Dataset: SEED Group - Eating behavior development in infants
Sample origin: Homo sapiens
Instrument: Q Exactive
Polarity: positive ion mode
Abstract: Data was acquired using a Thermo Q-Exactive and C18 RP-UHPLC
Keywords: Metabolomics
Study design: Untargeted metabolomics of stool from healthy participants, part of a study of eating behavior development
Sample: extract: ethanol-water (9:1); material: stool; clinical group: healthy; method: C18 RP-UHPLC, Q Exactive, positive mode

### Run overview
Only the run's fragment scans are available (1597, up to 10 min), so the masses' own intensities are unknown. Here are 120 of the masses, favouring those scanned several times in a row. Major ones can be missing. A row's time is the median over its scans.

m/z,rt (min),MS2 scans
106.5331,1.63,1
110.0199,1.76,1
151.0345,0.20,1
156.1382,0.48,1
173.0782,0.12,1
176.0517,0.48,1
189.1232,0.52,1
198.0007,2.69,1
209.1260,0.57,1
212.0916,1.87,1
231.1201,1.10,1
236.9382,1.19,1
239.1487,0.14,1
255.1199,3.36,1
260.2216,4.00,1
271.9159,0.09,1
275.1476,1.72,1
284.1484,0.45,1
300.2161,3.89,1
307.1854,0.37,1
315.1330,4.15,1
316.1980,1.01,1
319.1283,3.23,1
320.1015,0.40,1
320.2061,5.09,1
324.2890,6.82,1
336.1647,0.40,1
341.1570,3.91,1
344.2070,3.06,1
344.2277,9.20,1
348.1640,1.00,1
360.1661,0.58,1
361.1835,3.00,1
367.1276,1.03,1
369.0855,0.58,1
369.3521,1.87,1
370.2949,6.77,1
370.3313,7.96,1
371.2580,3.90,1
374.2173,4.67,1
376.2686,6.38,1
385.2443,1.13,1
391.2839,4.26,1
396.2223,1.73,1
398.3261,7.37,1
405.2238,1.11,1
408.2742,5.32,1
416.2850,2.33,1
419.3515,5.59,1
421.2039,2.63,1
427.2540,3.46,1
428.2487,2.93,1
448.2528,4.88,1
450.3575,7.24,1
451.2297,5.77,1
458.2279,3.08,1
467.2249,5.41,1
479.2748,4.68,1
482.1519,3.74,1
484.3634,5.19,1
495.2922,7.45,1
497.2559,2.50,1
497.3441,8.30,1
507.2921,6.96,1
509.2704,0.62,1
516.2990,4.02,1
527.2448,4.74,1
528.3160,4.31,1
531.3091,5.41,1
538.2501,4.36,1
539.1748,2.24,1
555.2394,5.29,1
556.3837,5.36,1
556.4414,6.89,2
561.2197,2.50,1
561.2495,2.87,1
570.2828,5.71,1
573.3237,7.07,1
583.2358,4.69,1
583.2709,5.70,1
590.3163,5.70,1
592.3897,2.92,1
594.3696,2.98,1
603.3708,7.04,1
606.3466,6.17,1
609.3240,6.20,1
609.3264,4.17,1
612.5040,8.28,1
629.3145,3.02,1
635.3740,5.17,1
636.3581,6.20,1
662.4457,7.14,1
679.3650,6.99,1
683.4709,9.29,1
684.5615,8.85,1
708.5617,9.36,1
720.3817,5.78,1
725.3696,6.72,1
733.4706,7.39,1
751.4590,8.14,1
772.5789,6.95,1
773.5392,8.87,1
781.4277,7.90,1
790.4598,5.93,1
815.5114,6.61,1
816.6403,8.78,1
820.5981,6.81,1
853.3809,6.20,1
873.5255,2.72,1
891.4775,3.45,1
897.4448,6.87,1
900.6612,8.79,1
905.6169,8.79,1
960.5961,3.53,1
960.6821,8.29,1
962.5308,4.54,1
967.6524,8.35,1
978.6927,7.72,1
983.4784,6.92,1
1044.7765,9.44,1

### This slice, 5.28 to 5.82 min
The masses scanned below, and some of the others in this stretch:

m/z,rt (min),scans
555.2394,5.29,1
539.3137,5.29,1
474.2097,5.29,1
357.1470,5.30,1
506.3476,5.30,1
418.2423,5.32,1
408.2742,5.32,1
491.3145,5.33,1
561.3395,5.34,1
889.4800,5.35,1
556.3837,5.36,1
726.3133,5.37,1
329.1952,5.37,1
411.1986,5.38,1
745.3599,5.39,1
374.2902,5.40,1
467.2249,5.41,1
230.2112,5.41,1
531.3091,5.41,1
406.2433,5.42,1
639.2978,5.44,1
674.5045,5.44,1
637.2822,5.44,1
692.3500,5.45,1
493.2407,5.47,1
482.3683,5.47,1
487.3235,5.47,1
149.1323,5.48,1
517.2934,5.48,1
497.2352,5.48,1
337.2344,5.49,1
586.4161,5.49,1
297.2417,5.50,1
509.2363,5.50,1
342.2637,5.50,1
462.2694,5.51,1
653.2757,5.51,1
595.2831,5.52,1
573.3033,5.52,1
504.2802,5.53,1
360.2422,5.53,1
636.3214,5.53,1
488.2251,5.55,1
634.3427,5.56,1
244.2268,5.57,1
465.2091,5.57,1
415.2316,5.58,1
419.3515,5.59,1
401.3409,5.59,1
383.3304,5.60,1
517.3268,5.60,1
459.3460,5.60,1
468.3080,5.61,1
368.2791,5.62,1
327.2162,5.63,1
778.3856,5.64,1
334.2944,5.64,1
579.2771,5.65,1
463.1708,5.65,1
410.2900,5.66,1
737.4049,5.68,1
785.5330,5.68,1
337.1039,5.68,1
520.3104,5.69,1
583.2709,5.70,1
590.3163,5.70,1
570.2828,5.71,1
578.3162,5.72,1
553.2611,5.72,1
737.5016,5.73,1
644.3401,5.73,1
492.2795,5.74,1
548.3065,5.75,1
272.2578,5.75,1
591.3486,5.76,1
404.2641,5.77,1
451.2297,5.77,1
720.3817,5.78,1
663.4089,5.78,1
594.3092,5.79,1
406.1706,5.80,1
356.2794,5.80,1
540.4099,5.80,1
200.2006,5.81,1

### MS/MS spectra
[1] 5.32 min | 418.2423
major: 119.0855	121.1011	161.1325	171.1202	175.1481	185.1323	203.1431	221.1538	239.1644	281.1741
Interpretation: Ion C20H36NO8+, likely [M+NH4]+ of C20H32O8; structure open.
Annotated peaks:
  m/z 119.0855 C9H11+
  m/z 121.1011 C9H13+
  m/z 161.1325 C12H17+
  m/z 175.1481 C13H19+
  m/z 185.1323 C14H17+
  m/z 203.1431 C14H19O+
  m/z 221.1538 C14H21O2+
  m/z 239.1644 C14H23O3+
  m/z 281.1741 C16H25O4+

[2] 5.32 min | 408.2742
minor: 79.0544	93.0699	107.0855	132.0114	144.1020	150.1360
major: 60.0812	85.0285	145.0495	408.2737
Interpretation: Level 3: CAR 16:4;O | C23H37NO5 | [M+H]+.
Annotated peaks:
  m/z 60.0812 C3H10N+
  m/z 79.0544 C6H7+
  m/z 85.0285 C4H5O2+
  m/z 93.0699 C7H9+
  m/z 144.1020 C7H14NO2+
  m/z 145.0495 C6H9O4+
  m/z 408.2737 C23H38NO5+ precursor

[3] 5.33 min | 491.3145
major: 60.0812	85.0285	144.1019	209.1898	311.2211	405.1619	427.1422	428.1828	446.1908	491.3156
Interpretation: Low-mass fragments fit 144.1019 C7H14NO2+, 85.0285 C4H5O2+, 60.0812 C3H10N+. Often a marker: 85.0285 (the acylcarnitine marker); isomers are possible. No formula scored well. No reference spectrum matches.

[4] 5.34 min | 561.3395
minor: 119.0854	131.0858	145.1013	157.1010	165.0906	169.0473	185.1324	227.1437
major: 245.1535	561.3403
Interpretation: Ion C30H50NaO8+, likely [M+Na]+ of C30H50O8; structure open.
Annotated peaks:
  m/z 119.0854 C9H11+
  m/z 131.0858 C10H11+
  m/z 145.1013 C11H13+
  m/z 157.1010 C12H13+
  m/z 165.0906 C10H13O2+
  m/z 169.0473 C6H10NaO4+
  m/z 185.1324 C14H17+
  m/z 227.1437 C16H19O+
  m/z 245.1535 C16H21O2+
  m/z 561.3403 C30H50NaO8+ precursor

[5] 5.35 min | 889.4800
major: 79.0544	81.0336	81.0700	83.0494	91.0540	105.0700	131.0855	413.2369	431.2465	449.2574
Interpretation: Tentative composition C44H73O18+. This ion alone may not settle the call.
Annotated peaks:
  m/z 79.0544 C6H7+
  m/z 81.0336 C5H5O+
  m/z 81.0700 C6H9+
  m/z 83.0494 C5H7O+
  m/z 91.0540 C7H7+
  m/z 105.0700 C8H9+
  m/z 131.0855 C10H11+
  m/z 413.2369 C18H37O10+

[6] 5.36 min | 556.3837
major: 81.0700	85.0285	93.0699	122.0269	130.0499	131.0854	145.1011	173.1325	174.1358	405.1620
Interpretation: Appears at about the same time as scan 4, and together they fit one molecule, C30H50O8, as [M+Na]+ there and [M+NH4]+ here. Going by this scan only: Low-mass fragments fit 173.1325 C13H17+, 145.1011 C11H13+, 131.0854 C10H11+, 130.0499 C5H8NO3+, 93.0699 C7H9+, 85.0285 C4H5O2+, 81.0700 C6H9+. No formula scored well. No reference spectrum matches.

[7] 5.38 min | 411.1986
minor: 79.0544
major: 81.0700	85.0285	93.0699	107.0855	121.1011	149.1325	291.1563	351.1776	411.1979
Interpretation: Ion C19H32NaO8+, likely [M+Na]+ of C19H32O8; structure open. Class: Carboxylic acids and derivatives.
Annotated peaks:
  m/z 79.0544 C6H7+
  m/z 81.0700 C6H9+
  m/z 85.0285 C4H5O2+
  m/z 93.0699 C7H9+
  m/z 107.0855 C8H11+
  m/z 121.1011 C9H13+
  m/z 149.1325 C11H17+
  m/z 291.1563 C15H24NaO4+
  m/z 351.1776 C17H28NaO6+
  m/z 411.1979 C19H32NaO8+ precursor

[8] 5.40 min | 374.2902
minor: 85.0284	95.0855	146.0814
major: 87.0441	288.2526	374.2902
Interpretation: Tentative composition C20H40NO5+.
Annotated peaks:
  m/z 87.0441 C4H7O2+
  m/z 288.2526 C16H34NO3+
  m/z 374.2902 C20H40NO5+ precursor

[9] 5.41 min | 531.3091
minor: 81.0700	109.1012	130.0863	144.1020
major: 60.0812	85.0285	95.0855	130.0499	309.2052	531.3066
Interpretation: Tentative formulas, best first: C26H47N2O7S+ 0.64. Under C26H47N2O7S+: fragments: 309.2052 C18H29O4+, 144.1020 C7H14NO2+, 130.0863 C6H12NO2+, 130.0499 C5H8NO3+, 109.1012 C8H13+, 95.0855 C7H11+, 85.0285 C4H5O2+, 81.0700 C6H9+, 60.0812 C3H10N+. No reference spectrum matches.

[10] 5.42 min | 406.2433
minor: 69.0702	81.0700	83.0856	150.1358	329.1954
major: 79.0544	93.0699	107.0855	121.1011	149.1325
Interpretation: Appears at about the same time as scan 7, and together they fit one molecule, C19H32O8, as [M+Na]+ there and [M+NH4]+ here. The ion is then C19H36NO8+.
Annotated peaks:
  m/z 79.0544 C6H7+
  m/z 81.0700 C6H9+
  m/z 93.0699 C7H9+
  m/z 107.0855 C8H11+
  m/z 121.1011 C9H13+
  m/z 149.1325 C11H17+
  m/z 329.1954 C17H29O6+

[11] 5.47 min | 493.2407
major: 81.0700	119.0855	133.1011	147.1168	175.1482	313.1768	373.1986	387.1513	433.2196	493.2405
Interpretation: Ion C24H38NaO9+, likely [M+Na]+ of C24H38O9; structure open.
Annotated peaks:
  m/z 81.0700 C6H9+
  m/z 119.0855 C9H11+
  m/z 147.1168 C11H15+
  m/z 175.1482 C13H19+
  m/z 313.1768 C18H26NaO3+
  m/z 373.1986 C20H30NaO5+
  m/z 433.2196 C22H34NaO7+
  m/z 493.2405 C24H38NaO9+ precursor

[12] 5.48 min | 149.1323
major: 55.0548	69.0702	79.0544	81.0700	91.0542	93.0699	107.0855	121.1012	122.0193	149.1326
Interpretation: The ion is C11H17+.
Annotated peaks:
  m/z 55.0548 C4H7+
  m/z 69.0702 C5H9+
  m/z 79.0544 C6H7+
  m/z 81.0700 C6H9+
  m/z 91.0542 C7H7+
  m/z 93.0699 C7H9+
  m/z 107.0855 C8H11+
  m/z 121.1012 C9H13+
  m/z 149.1326 C11H17+ precursor

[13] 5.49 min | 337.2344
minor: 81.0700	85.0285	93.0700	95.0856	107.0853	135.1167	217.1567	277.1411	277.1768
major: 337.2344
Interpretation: Ion C18H34NaO4+, likely [M+Na]+ of C18H34O4; structure open.
Annotated peaks:
  m/z 81.0700 C6H9+
  m/z 85.0285 C4H5O2+
  m/z 93.0700 C7H9+
  m/z 95.0856 C7H11+
  m/z 107.0853 C8H11+
  m/z 135.1167 C10H15+
  m/z 217.1567 C13H22NaO+
  m/z 277.1768 C15H26NaO3+
  m/z 337.2344 C18H34NaO4+ precursor

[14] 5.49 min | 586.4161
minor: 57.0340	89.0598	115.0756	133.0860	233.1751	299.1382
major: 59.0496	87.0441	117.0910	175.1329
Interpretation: Ion C28H60NO11+, likely [M+NH4]+ of C28H56O11; structure open. Class: Organooxygen compounds.
Annotated peaks:
  m/z 57.0340 C3H5O+
  m/z 59.0496 C3H7O+
  m/z 87.0441 C4H7O2+
  m/z 89.0598 C4H9O2+
  m/z 117.0910 C6H13O2+
  m/z 175.1329 C9H19O3+

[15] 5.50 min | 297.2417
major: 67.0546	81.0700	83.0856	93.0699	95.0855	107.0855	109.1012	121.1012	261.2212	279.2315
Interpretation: The ion is C18H33O3+.
Annotated peaks:
  m/z 67.0546 C5H7+
  m/z 81.0700 C6H9+
  m/z 83.0856 C6H11+
  m/z 93.0699 C7H9+
  m/z 95.0855 C7H11+
  m/z 107.0855 C8H11+
  m/z 109.1012 C8H13+
  m/z 121.1012 C9H13+
  m/z 261.2212 C18H29O+
  m/z 279.2315 C18H31O2+

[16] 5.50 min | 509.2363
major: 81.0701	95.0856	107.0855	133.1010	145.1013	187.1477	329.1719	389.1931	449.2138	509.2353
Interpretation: Ion C24H38NaO10+, likely [M+Na]+ of C24H38O10; structure open.
Annotated peaks:
  m/z 81.0701 C6H9+
  m/z 95.0856 C7H11+
  m/z 107.0855 C8H11+
  m/z 145.1013 C11H13+
  m/z 187.1477 C14H19+
  m/z 329.1719 C18H26NaO4+
  m/z 389.1931 C20H30NaO6+
  m/z 449.2138 C22H34NaO8+
  m/z 509.2353 C24H38NaO10+ precursor

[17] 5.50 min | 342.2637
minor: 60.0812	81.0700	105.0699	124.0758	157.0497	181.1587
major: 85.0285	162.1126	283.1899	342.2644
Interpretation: Lipid: CAR 12:1 (C19H35NO4, [M+H]+).
Annotated peaks:
  m/z 60.0812 C3H10N+
  m/z 81.0700 C6H9+
  m/z 85.0285 C4H5O2+
  m/z 105.0699 C8H9+
  m/z 124.0758 C7H10NO+
  m/z 157.0497 C7H9O4+
  m/z 162.1126 C7H16NO3+
  m/z 181.1587 C12H21O+
  m/z 283.1899 C16H27O4+
  m/z 342.2644 C19H36NO4+ precursor

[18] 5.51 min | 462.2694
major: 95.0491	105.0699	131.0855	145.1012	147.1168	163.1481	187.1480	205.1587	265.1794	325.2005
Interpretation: Ion C22H40NO9+, likely [M+NH4]+ of C22H36O9; structure open.
Annotated peaks:
  m/z 95.0491 C6H7O+
  m/z 105.0699 C8H9+
  m/z 131.0855 C10H11+
  m/z 145.1012 C11H13+
  m/z 147.1168 C11H15+
  m/z 163.1481 C12H19+
  m/z 187.1480 C14H19+
  m/z 205.1587 C14H21O+
  m/z 265.1794 C16H25O3+
  m/z 325.2005 C18H29O5+

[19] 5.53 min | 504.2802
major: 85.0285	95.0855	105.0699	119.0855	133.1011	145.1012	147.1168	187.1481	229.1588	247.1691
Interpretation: Elutes with scan 16, and together they fit one molecule, C24H38O10, as [M+Na]+ there and [M+NH4]+ here. So this ion is probably C24H42NO10+.
Annotated peaks:
  m/z 85.0285 C4H5O2+
  m/z 95.0855 C7H11+
  m/z 105.0699 C8H9+
  m/z 119.0855 C9H11+
  m/z 145.1012 C11H13+
  m/z 147.1168 C11H15+
  m/z 187.1481 C14H19+
  m/z 229.1588 C16H21O+
  m/z 247.1691 C16H23O2+

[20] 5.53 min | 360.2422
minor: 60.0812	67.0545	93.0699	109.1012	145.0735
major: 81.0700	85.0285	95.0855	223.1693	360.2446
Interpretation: Low-mass fragments fit 109.1012 C8H13+, 95.0855 C7H11+, 93.0699 C7H9+, 85.0285 C4H5O2+, 81.0700 C6H9+, 67.0545 C5H7+, 60.0812 C3H10N+. Often a marker: 85.0285 (the acylcarnitine marker); isomers are possible. No formula scored well. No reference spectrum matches.

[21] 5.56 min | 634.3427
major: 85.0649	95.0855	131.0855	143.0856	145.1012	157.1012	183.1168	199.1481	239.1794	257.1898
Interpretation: Ion C30H52NO13+, likely [M+NH4]+ of C30H48O13; structure open.
Annotated peaks:
  m/z 85.0649 C5H9O+
  m/z 95.0855 C7H11+
  m/z 131.0855 C10H11+
  m/z 143.0856 C11H11+
  m/z 145.1012 C11H13+
  m/z 157.1012 C12H13+
  m/z 183.1168 C14H15+
  m/z 199.1481 C15H19+
  m/z 239.1794 C18H23+
  m/z 257.1898 C18H25O+

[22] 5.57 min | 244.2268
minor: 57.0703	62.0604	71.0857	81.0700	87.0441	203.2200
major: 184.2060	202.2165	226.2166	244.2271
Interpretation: Ion C14H30NO2+, likely [M+H]+ of C14H29NO2; structure open.
Annotated peaks:
  m/z 62.0604 C2H8NO+
  m/z 87.0441 C4H7O2+
  m/z 184.2060 C12H26N+
  m/z 202.2165 C12H28NO+
  m/z 226.2166 C14H28NO+
  m/z 244.2271 C14H30NO2+ precursor
Ranked candidates for C14H29NO2 [M+H]+:
  0.21 CCCCCCCCCCN(CCO)C(C)=O (in silico)
  0.79 not listed

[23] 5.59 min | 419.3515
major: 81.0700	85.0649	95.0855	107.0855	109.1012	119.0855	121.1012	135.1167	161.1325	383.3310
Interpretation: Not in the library, but it fragments like Panaxadiol (CC1(C)CCCC(C)(C2CCC3(C)C2C(O)CC2C4(C)CCC(O)C(C)(C)C4CCC23C)O1) offset by -42.0470 = -C3H6. (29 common, 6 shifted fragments) Formula C27H46O3, [M+H]+. The formula is firmer than the structure.
Annotated peaks:
  m/z 81.0700 C6H9+
  m/z 85.0649 C5H9O+
  m/z 95.0855 C7H11+
  m/z 107.0855 C8H11+
  m/z 109.1012 C8H13+
  m/z 119.0855 C9H11+
  m/z 121.1012 C9H13+
  m/z 135.1167 C10H15+
  m/z 161.1325 C12H17+
  m/z 383.3310 C27H43O+

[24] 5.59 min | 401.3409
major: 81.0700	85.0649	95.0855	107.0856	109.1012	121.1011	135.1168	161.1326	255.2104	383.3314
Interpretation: Elutes with scan 23, and the two masses fit one molecule, C27H46O3, as [M+H]+ there and [M+H-H2O]+ here. So this ion is probably C27H45O2+.
Annotated peaks:
  m/z 81.0700 C6H9+
  m/z 85.0649 C5H9O+
  m/z 95.0855 C7H11+
  m/z 107.0856 C8H11+
  m/z 109.1012 C8H13+
  m/z 121.1011 C9H13+
  m/z 135.1168 C10H15+
  m/z 161.1326 C12H17+
  m/z 255.2104 C19H27+
  m/z 383.3314 C27H43O+

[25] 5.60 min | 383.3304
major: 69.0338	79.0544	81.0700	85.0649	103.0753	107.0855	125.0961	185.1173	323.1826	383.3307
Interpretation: Elutes with scan 23, and the two masses fit one molecule, C27H46O3, as [M+H]+ there and [M+H-2H2O]+ here. That would make the ion C27H43O+.
Annotated peaks:
  m/z 69.0338 C4H5O+
  m/z 79.0544 C6H7+
  m/z 81.0700 C6H9+
  m/z 85.0649 C5H9O+
  m/z 107.0855 C8H11+
  m/z 125.0961 C8H13O+
  m/z 383.3307 C27H43O+ precursor

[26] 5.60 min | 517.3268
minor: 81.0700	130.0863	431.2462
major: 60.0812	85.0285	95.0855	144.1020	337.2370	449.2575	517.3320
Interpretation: Tentative formulas, best first: C29H45N2O6+ 0.69. Under C29H45N2O6+: assigned product ions: 337.2370 C20H33O4+, 144.1020 C7H14NO2+, 130.0863 C6H12NO2+, 95.0855 C7H11+, 85.0285 C4H5O2+, 81.0700 C6H9+, 60.0812 C3H10N+. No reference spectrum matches.

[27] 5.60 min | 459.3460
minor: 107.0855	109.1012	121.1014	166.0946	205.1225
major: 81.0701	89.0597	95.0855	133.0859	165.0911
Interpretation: Ion C29H47O4+, likely [M+H]+ of C29H46O4; structure open. Class: Prenol lipids.
Annotated peaks:
  m/z 81.0701 C6H9+
  m/z 95.0855 C7H11+
  m/z 107.0855 C8H11+
  m/z 109.1012 C8H13+
  m/z 121.1014 C9H13+
  m/z 165.0911 C10H13O2+
  m/z 205.1225 C13H17O2+
Ranked candidates for C29H46O4 [M+H]+:
  0.12 CC(=CCCC(C)CCCC(C)CCCC1(C)CCc2c(C)c(O)c(C)c(C)c2O1)C(=O)O (in silico)
  0.03 Cc1c(C)c2c(c(C=O)c1O)CCC(C)(C(=O)CCC(C)CCCC(C)CCCC(C)C)O2
  0.85 not listed

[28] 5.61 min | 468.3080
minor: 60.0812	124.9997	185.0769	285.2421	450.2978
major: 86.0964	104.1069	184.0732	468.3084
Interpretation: Level 3: LPC 14:0 | C22H46NO7P | [M+H]+. Branching and the place of the chain on the backbone are not determined.
Annotated peaks:
  m/z 60.0812 C3H10N+
  m/z 86.0964 C5H12N+
  m/z 104.1069 C5H14NO+
  m/z 124.9997 C2H6O4P+
  m/z 184.0732 C5H15NO4P+
  m/z 450.2978 C22H45NO6P+
  m/z 468.3084 C22H47NO7P+ precursor

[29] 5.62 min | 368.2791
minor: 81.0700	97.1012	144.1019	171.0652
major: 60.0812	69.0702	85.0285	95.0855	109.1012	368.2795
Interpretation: CAR 14:2, C21H37NO4, [M+H]+; acylcarnitine by its class-specific fragments.
Annotated peaks:
  m/z 60.0812 C3H10N+
  m/z 69.0702 C5H9+
  m/z 81.0700 C6H9+
  m/z 85.0285 C4H5O2+
  m/z 95.0855 C7H11+
  m/z 97.1012 C7H13+
  m/z 109.1012 C8H13+
  m/z 144.1019 C7H14NO2+
  m/z 171.0652 C8H11O4+
  m/z 368.2795 C21H38NO4+ precursor

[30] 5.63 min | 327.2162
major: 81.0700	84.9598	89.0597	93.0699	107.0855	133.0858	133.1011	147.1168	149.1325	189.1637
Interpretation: Ion C18H31O5+, likely [M+H]+ of C18H30O5; structure open. Class: Prenol lipids.
Annotated peaks:
  m/z 81.0700 C6H9+
  m/z 93.0699 C7H9+
  m/z 107.0855 C8H11+
  m/z 147.1168 C11H15+
  m/z 149.1325 C11H17+
  m/z 189.1637 C14H21+

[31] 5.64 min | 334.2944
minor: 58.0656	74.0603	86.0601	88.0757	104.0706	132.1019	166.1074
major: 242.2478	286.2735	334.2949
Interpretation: The ion is C18H40NO4+. Class: Organonitrogen compounds.
Annotated peaks:
  m/z 58.0656 C3H8N+
  m/z 74.0603 C3H8NO+
  m/z 86.0601 C4H8NO+
  m/z 88.0757 C4H10NO+
  m/z 104.0706 C4H10NO2+
  m/z 132.1019 C6H14NO2+
  m/z 166.1074 C6H16NO4+
  m/z 242.2478 C15H32NO+
  m/z 286.2735 C17H36NO2+
  m/z 334.2949 C18H40NO4+ precursor

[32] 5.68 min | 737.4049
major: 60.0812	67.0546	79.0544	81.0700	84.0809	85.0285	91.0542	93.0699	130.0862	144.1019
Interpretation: Low-mass fragments fit 144.1019 C7H14NO2+, 130.0862 C6H12NO2+, 93.0699 C7H9+, 91.0542 C7H7+, 85.0285 C4H5O2+, 84.0809 C5H10N+, 81.0700 C6H9+, 79.0544 C6H7+, 67.0546 C5H7+, 60.0812 C3H10N+. Often a marker: 91.0542 (benzyl or tropylium), 85.0285 (the acylcarnitine marker), 84.0809 (lysine or pipecolate immonium); isomers are possible. No formula scored well. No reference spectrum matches.

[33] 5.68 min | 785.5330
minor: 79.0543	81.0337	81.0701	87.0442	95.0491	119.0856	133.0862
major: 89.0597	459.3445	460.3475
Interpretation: Low-mass fragments fit 89.0597 C4H9O2+, 87.0442 C4H7O2+. No formula scored well. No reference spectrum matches.

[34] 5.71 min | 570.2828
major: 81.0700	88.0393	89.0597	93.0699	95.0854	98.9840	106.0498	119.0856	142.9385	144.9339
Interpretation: Tentative composition C28H45NO9P+.
Annotated peaks:
  m/z 81.0700 C6H9+
  m/z 88.0393 C3H6NO2+
  m/z 89.0597 C4H9O2+
  m/z 93.0699 C7H9+
  m/z 95.0854 C7H11+
  m/z 98.9840 H4O4P+
  m/z 106.0498 C3H8NO3+
  m/z 119.0856 C9H11+

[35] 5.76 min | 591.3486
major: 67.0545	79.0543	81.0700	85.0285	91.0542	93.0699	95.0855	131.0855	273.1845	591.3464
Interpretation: Tentative composition C28H51N2O11+. This ion alone may not settle the call.
Annotated peaks:
  m/z 67.0545 C5H7+
  m/z 79.0543 C6H7+
  m/z 81.0700 C6H9+
  m/z 85.0285 C4H5O2+
  m/z 91.0542 C7H7+
  m/z 93.0699 C7H9+
  m/z 95.0855 C7H11+
  m/z 131.0855 C10H11+
  m/z 273.1845 C18H25O2+
  m/z 591.3464 C28H51N2O11+ precursor

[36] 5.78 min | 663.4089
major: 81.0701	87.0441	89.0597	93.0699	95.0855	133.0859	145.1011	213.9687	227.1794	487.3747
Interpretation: Low-mass fragments fit 145.1011 C11H13+, 95.0855 C7H11+, 93.0699 C7H9+, 89.0597 C4H9O2+, 87.0441 C4H7O2+, 81.0701 C6H9+. Often a marker: 89.0597 (polyethylene glycol unit); isomers are possible. No formula scored well. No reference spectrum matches.

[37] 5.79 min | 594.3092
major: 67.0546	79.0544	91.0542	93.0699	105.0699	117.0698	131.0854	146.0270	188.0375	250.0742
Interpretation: Low-mass fragments fit 131.0854 C10H11+, 117.0698 C9H9+, 105.0699 C8H9+, 93.0699 C7H9+, 91.0542 C7H7+, 79.0544 C6H7+, 67.0546 C5H7+. Often a marker: 91.0542 (benzyl or tropylium); isomers are possible. Tentative formulas, best first: C31H48NO8S+ 0.11. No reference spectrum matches.

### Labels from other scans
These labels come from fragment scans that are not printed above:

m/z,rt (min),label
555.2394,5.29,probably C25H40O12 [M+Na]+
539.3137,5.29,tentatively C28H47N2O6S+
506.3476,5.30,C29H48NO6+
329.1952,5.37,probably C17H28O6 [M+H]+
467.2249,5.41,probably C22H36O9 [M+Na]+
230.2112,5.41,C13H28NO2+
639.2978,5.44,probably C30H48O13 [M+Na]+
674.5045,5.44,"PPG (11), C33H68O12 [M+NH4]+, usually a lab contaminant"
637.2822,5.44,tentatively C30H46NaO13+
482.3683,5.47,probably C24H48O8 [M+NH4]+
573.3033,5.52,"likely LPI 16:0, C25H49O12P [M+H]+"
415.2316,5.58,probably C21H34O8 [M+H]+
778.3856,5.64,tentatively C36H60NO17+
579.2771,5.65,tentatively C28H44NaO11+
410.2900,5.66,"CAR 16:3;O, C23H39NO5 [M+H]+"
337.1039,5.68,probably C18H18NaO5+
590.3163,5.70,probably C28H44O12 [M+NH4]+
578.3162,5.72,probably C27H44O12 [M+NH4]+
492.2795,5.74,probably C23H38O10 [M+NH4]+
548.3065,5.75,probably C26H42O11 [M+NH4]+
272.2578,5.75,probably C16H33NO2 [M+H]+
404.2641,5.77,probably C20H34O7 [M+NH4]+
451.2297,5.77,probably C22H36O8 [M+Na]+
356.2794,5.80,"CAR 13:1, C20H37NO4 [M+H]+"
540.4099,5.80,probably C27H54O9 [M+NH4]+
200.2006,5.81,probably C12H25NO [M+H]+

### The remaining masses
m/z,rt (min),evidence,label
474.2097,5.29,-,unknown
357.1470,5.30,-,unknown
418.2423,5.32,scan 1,probably C20H32O8 [M+NH4]+
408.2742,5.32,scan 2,"CAR 16:4;O, C23H37NO5 [M+H]+"
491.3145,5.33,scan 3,unknown
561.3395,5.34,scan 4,probably C30H50O8 [M+Na]+
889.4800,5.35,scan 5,tentatively C44H73O18+
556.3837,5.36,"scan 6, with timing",probably [M+NH4]+ of the molecule that gives 561.3395 (C30H50O8)
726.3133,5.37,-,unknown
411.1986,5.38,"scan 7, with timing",probably [M+Na]+ of the molecule that gives 406.2433 (C19H32O8)
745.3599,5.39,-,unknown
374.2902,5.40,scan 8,tentatively C20H40NO5+
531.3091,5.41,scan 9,unknown
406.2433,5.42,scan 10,probably C19H32O8 [M+NH4]+
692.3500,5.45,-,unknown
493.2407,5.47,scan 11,probably C24H38O9 [M+Na]+
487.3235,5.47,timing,probably [M+Na]+ of the molecule that gives 482.3683 (C24H48O8)
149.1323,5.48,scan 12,C11H17+
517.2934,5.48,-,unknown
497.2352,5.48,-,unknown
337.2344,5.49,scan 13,probably C18H34O4 [M+Na]+
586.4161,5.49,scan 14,probably C28H56O11 [M+NH4]+
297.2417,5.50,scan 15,C18H33O3+
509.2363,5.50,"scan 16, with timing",probably [M+Na]+ of the molecule that gives 504.2802 (C24H38O10)
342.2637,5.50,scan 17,"CAR 12:1, C19H35NO4 [M+H]+"
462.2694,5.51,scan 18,probably C22H36O9 [M+NH4]+
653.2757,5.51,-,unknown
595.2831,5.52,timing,probably [M+Na]+ of the molecule that gives 573.3033 (likely LPI 16:0)
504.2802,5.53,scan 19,probably C24H38O10 [M+NH4]+
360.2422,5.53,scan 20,unknown
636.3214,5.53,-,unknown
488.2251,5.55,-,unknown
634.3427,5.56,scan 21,probably C30H48O13 [M+NH4]+
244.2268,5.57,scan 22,probably C14H29NO2 [M+H]+
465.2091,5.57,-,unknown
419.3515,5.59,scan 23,probably C27H46O3 [M+H]+
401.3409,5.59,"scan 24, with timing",probably [M+H-H2O]+ of the molecule that gives 419.3515 (C27H46O3)
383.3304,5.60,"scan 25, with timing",probably [M+H-2H2O]+ of the molecule that gives 419.3515 (C27H46O3)
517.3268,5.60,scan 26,unknown
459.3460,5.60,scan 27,probably C29H46O4 [M+H]+
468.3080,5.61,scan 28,"LPC 14:0, C22H46NO7P [M+H]+"
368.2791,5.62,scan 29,"CAR 14:2, C21H37NO4 [M+H]+"
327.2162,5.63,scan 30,probably C18H30O5 [M+H]+
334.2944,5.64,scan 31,C18H40NO4+
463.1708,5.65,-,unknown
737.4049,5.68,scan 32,unknown
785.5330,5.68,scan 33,unknown
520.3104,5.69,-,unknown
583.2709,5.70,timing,probably [M+Na]+ of the molecule that gives 578.3162 (C27H44O12)
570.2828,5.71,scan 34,tentatively C28H45NO9P+
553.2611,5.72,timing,probably [M+Na]+ of the molecule that gives 548.3065 (C26H42O11)
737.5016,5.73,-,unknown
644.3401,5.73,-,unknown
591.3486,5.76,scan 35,tentatively C28H51N2O11+
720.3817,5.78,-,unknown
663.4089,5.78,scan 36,unknown
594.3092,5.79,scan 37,unknown
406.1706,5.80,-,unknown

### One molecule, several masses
- At 5.34 min, 2 masses probably come from one molecule, C30H50O8: 561.3395 [M+Na]+ and 556.3837 [M+NH4]+.
- At 5.42 min, 2 masses probably come from one molecule, C19H32O8: 406.2433 [M+NH4]+ and 411.1986 [M+Na]+.
- At 5.47 min, 2 masses probably come from one molecule, C24H48O8: 482.3683 [M+NH4]+ and 487.3235 [M+Na]+.
- At 5.52 min, 2 masses probably come from one molecule, likely LPI 16:0 (C25H49O12P): 573.3033 [M+H]+ and 595.2831 [M+Na]+.
- At 5.53 min, 2 masses probably come from one molecule, C24H38O10: 504.2802 [M+NH4]+ and 509.2363 [M+Na]+.
- At 5.59 min, 3 masses probably come from one molecule, C27H46O3: 419.3515 [M+H]+, 401.3409 [M+H-H2O]+ and 383.3304 [M+H-2H2O]+.
- At 5.72 min, 2 masses probably come from one molecule, C27H44O12: 578.3162 [M+NH4]+ and 583.2709 [M+Na]+.
- At 5.75 min, 2 masses probably come from one molecule, C26H42O11: 548.3065 [M+NH4]+ and 553.2611 [M+Na]+.